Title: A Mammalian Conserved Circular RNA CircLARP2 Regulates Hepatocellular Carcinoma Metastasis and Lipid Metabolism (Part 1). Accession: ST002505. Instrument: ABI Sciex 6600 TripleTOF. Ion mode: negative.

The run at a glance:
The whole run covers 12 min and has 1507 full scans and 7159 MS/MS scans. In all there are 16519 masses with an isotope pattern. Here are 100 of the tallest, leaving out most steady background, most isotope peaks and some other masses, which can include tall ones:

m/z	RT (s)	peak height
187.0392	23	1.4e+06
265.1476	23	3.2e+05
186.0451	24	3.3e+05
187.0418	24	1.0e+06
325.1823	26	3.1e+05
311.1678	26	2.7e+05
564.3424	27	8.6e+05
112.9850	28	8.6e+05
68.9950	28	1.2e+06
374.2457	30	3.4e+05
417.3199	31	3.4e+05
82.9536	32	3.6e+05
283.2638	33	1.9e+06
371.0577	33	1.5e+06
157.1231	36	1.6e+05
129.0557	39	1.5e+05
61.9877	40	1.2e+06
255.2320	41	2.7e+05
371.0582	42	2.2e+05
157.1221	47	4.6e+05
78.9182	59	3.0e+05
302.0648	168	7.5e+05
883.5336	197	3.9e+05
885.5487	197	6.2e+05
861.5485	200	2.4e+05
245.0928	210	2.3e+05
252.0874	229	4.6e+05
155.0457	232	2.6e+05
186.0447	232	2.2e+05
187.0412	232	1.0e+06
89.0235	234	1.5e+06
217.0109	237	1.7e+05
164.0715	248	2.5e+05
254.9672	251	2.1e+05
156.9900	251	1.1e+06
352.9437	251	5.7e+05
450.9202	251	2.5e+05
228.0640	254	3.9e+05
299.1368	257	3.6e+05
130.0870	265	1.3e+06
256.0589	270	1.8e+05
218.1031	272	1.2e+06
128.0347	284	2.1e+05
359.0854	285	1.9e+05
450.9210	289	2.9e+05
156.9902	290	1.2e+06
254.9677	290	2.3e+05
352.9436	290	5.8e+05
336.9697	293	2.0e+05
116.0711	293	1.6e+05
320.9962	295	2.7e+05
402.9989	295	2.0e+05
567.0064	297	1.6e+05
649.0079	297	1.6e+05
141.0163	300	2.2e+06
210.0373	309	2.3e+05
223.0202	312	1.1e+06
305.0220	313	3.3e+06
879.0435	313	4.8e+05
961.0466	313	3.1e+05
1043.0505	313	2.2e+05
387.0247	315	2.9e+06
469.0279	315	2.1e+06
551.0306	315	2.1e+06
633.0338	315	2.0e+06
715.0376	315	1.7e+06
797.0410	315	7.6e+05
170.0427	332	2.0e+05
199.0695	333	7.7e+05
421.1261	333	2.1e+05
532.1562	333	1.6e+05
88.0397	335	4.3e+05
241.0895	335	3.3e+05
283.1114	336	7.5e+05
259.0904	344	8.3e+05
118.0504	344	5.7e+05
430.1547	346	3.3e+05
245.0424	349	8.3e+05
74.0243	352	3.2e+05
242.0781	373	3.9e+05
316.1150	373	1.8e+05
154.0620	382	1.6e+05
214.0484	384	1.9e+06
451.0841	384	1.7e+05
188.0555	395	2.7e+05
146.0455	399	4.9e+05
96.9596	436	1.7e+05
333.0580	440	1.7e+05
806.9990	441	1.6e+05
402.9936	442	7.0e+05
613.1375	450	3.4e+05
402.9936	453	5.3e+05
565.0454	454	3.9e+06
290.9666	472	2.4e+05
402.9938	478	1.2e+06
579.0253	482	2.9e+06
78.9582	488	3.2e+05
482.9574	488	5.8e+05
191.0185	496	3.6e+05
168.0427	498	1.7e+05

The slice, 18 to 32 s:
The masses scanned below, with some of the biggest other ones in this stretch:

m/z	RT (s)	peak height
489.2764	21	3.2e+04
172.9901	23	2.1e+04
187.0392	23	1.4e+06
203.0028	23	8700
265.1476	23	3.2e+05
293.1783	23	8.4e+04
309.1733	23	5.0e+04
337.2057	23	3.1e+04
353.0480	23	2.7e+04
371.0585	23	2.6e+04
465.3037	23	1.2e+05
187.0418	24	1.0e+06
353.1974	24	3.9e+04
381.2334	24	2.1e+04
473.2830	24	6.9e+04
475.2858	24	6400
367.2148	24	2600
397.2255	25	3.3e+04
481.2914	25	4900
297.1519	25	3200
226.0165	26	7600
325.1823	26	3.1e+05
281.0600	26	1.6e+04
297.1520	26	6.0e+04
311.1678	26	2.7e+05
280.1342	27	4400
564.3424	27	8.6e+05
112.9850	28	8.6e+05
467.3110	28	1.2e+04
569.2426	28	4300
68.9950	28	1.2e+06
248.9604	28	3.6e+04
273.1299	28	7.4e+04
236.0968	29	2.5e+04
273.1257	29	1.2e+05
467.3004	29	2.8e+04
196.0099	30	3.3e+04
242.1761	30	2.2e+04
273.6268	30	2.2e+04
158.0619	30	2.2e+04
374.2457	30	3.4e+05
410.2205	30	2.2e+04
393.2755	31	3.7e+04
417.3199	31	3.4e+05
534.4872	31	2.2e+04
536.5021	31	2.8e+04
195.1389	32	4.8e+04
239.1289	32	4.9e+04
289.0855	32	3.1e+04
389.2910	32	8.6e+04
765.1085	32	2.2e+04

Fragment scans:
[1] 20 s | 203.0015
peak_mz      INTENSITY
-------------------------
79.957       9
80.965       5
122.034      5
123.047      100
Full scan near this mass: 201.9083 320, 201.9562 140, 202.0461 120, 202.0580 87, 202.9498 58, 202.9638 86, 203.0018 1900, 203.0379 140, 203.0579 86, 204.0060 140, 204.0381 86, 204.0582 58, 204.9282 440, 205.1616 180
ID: The ion is C7H7O5S-. A better scan would help confirm this. Some main peaks are unassigned, so the spectrum may be mixed.

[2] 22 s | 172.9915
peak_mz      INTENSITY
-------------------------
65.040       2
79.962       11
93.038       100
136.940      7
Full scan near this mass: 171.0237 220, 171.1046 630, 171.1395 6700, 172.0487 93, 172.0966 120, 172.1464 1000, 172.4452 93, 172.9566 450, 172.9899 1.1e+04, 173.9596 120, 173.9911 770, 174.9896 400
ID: The ion is C6H5O4S-. A better scan would help confirm this. Some main peaks are unassigned, so the spectrum may be mixed.

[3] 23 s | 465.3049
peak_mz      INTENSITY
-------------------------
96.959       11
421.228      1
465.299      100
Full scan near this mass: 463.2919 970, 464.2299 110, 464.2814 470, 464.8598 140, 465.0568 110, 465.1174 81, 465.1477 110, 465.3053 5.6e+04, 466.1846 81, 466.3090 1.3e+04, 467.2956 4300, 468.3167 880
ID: C27H45O4S-; most likely C27H46O4S as [M-H]-. No structure assigned. A better scan would help confirm this.
Structure candidates for C27H46O4S [M-H]-, most likely first:
  cholesterol sulfate, CC(C)CCCC(C)C1CCC2C3CC=C4CC(OS(=O)(=O)O)CCC4(C)C3CCC12C (37%)
  CC(C)CCCC(C)C1CCC2C3CC=C4C(OS(=O)(=O)O)CCCC4(C)C3CCC12C (10%)
  CC(CCC(C)(C)C)C1CCC2C3CC=C4CC(OS(=O)(=O)O)CCC4(C)C3CCC12C (9%)
  CC(C)CCCC(C)C1CCC2C3CC=C4CCCC(OS(=O)(=O)O)C4(C)C3CCC12C (9%)
  CC(C)CCCC(C)C1CC2C3CC=C4CC(OS(=O)(=O)O)CCC4(C)C3CCC2(C)C1 (7%)
  none of these (28%)
Peak formulas, by exact mass:
  465.299 C27H45O4S- precursor
  96.959 HO4S-

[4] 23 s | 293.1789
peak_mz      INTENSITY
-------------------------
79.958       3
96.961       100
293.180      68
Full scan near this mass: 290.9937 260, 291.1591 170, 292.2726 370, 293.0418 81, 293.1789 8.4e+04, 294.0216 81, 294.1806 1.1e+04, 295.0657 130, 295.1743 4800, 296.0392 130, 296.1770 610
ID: C14H29O4S-; most likely C14H30O4S as [M-H]-. No structure assigned. Class: Organic sulfuric acids and derivatives.
Peak formulas, by exact mass:
  293.180 C14H29O4S- precursor
  96.961 HO4S-

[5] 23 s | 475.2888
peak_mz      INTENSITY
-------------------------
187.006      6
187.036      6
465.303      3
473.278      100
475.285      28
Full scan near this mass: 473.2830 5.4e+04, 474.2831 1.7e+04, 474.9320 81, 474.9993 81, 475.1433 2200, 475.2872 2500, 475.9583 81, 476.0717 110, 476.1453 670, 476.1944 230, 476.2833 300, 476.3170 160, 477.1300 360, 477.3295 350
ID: Best ion formula, uncertain: C28H42O4P-. What was isolated is the M+2 isotope of that ion. The spectrum may be mixed.

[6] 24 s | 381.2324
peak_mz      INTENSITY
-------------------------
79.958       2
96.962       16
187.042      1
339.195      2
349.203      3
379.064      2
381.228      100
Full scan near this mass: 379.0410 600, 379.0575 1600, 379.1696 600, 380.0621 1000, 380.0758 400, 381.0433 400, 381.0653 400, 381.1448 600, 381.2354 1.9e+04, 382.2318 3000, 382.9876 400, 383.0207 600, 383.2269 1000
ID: The ion is C18H37O6S-. A better scan would help confirm this.

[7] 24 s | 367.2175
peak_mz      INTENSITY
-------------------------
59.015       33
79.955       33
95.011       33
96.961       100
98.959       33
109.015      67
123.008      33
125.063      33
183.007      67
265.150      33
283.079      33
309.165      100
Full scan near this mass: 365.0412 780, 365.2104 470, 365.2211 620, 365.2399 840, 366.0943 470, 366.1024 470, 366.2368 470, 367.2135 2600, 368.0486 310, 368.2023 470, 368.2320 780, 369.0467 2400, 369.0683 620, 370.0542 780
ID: The ion is C17H35O6S-. Another ion of the same compound would help confirm this.

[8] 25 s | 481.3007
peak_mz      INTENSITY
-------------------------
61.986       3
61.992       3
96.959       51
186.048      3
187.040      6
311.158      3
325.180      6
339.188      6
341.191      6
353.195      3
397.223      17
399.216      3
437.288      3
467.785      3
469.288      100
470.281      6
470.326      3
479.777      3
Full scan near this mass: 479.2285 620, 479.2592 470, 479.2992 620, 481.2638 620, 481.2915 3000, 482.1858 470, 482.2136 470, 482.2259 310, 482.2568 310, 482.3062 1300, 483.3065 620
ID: Best ion formula, uncertain: C27H45O5S-.

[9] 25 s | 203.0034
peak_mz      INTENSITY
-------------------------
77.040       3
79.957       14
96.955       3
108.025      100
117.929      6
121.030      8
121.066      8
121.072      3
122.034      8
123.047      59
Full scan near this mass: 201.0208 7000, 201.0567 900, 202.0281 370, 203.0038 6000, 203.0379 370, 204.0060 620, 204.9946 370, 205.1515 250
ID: Best ion formula, uncertain: C7H7O5S-. A better scan would help confirm this. Some main peaks are unassigned, so the spectrum may be mixed.

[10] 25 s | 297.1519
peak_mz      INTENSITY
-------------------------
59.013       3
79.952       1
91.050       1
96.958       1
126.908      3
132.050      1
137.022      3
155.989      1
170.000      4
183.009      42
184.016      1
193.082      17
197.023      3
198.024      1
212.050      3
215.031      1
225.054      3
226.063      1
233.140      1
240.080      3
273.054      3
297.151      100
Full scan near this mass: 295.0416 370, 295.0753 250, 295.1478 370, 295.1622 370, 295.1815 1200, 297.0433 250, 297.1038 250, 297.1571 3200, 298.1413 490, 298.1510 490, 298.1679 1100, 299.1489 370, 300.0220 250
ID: C16H25O3S-; most likely C16H26O3S as [M-H]-. No structure assigned.

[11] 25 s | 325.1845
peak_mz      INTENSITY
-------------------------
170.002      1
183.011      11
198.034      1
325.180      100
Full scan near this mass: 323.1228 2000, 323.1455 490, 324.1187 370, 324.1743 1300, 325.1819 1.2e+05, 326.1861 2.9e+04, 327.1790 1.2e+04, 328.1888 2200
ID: Best ion formula, uncertain: C18H29O3S-.
Peak formulas, by exact mass:
  325.180 C18H29O3S- precursor
  183.011 C8H7O3S-

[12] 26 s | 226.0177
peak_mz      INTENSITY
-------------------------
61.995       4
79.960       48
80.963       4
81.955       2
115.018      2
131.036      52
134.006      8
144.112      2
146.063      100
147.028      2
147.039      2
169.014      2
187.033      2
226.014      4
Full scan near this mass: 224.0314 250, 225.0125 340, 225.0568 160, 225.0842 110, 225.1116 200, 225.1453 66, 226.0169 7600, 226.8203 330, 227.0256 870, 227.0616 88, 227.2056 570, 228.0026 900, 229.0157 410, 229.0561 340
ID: Probably not a sample metabolite as such: calcium adduct ion, CaC11H8NO2-.

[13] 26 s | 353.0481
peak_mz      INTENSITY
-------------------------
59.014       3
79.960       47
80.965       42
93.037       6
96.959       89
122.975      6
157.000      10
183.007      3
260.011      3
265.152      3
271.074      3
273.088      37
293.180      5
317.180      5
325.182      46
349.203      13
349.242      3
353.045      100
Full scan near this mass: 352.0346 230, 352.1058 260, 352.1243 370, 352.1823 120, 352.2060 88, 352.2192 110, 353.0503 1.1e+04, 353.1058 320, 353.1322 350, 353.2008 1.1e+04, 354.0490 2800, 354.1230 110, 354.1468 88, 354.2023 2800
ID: Likely inorganic or metal-containing ion. The spectrum may be mixed.

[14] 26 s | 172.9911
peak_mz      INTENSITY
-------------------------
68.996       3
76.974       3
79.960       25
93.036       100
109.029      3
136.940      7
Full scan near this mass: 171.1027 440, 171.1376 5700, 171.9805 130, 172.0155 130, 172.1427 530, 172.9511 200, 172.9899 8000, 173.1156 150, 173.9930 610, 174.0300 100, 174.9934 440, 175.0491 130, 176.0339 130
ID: C6H5O4S-; most likely C6H6O4S as [M-H]-. No structure assigned.
Structure candidates for C6H6O4S [M-H]-, most likely first:
  O-phenolsulfonic acid, O=S(=O)(O)c1ccccc1O (7%)
  Phenylsulfate, O=S(=O)(O)Oc1ccccc1 (7%)
  m-Phenolsulfonic acid, O=S(=O)(O)c1cccc(O)c1 (4%)
  none of these (82%)
Peak formulas, by exact mass:
  93.036 C6H5O-

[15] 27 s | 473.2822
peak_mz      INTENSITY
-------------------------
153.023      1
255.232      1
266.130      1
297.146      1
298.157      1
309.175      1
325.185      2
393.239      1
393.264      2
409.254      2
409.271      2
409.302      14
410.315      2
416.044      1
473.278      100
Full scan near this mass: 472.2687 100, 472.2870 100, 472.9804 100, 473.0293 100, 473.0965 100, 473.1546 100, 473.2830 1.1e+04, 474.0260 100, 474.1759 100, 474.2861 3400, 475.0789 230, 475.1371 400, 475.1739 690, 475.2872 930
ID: Best ion formula, uncertain: C28H42O4P-.

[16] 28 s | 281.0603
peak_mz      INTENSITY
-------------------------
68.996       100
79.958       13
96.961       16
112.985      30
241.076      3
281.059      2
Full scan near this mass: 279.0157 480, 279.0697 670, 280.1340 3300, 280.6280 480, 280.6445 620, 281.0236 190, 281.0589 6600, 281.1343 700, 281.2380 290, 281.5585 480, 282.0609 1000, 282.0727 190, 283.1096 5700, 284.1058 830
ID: Likely multiply charged ion. Another ion of the same compound would help confirm this.

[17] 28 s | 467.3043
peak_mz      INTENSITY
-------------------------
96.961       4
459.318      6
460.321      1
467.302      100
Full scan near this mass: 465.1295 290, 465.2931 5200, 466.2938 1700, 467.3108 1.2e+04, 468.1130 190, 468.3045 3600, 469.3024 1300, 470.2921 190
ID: Best ion formula, uncertain: C27H45O4S-. What was isolated is the M+2 isotope of that ion.

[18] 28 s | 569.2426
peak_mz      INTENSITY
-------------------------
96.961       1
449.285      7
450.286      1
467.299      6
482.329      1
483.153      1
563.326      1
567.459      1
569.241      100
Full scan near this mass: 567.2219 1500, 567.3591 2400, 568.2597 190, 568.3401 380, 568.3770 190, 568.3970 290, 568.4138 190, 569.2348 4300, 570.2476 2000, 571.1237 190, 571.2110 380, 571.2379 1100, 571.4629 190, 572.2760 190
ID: Formula candidates: C28H43O8P2-, score 0.40.

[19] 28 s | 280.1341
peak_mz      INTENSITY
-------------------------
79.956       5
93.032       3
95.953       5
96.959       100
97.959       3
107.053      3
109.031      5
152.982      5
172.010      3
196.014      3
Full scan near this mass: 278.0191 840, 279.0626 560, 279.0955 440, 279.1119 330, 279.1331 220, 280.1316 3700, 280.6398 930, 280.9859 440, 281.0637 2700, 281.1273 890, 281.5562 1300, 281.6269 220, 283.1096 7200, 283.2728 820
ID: Formula candidates: C10H22N3O4S-, score 0.21.

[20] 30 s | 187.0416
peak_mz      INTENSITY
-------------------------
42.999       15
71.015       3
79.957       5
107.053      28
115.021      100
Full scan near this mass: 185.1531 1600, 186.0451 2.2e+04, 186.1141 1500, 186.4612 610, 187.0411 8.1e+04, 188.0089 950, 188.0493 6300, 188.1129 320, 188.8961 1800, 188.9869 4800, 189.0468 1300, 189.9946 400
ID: Formula candidates: C8H11O3S-, score 0.51. If right, neutral C8H12O3S, [M-H]-.

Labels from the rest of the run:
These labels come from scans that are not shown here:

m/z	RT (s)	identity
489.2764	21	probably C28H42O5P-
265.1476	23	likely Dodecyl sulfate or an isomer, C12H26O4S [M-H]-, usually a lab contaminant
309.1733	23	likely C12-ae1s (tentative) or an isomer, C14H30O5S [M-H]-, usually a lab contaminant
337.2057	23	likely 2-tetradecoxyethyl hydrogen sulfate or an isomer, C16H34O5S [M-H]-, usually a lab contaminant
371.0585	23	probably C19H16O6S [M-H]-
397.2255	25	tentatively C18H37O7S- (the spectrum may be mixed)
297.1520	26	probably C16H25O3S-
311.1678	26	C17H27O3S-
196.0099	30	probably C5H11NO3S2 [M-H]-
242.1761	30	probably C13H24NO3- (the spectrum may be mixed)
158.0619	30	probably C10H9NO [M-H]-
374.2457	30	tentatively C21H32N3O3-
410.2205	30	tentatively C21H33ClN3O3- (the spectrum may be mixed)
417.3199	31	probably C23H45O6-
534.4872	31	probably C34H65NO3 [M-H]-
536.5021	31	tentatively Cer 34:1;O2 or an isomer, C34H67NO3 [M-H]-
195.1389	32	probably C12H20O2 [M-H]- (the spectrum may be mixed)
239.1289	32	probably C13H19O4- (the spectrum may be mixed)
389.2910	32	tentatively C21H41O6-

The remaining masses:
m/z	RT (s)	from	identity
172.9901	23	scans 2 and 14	probably C6H6O4S [M-H]-
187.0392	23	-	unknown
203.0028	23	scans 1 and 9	probably C7H7O5S- (the spectrum may be mixed)
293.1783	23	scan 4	probably C14H30O4S [M-H]-
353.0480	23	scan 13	probably an inorganic or metal-containing ion
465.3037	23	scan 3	probably C27H46O4S [M-H]-
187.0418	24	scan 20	unknown
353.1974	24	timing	probably [M+CH3COO]- of the molecule that gives 293.1783 (C14H30O4S)
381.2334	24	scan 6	probably C18H37O6S-
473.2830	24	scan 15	tentatively C28H42O4P-
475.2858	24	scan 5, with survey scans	probably an isotope peak of 473.2830
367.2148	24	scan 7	probably C17H35O6S-
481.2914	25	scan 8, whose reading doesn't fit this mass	unknown
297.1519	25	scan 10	probably C16H26O3S [M-H]-
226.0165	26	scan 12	probably a calcium adduct ion
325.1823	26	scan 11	tentatively C18H29O3S-
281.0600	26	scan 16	probably a multiply charged ion
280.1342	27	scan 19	unknown
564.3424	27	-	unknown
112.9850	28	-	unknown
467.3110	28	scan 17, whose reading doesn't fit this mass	unknown
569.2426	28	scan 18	unknown
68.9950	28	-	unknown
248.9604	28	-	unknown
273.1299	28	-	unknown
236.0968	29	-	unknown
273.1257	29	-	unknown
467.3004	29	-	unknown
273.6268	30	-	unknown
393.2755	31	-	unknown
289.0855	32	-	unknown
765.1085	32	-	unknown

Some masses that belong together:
- At 23 s, 2 masses probably come from one molecule, C14H30O4S: 293.1783 [M-H]- and 353.1974 [M+CH3COO]-.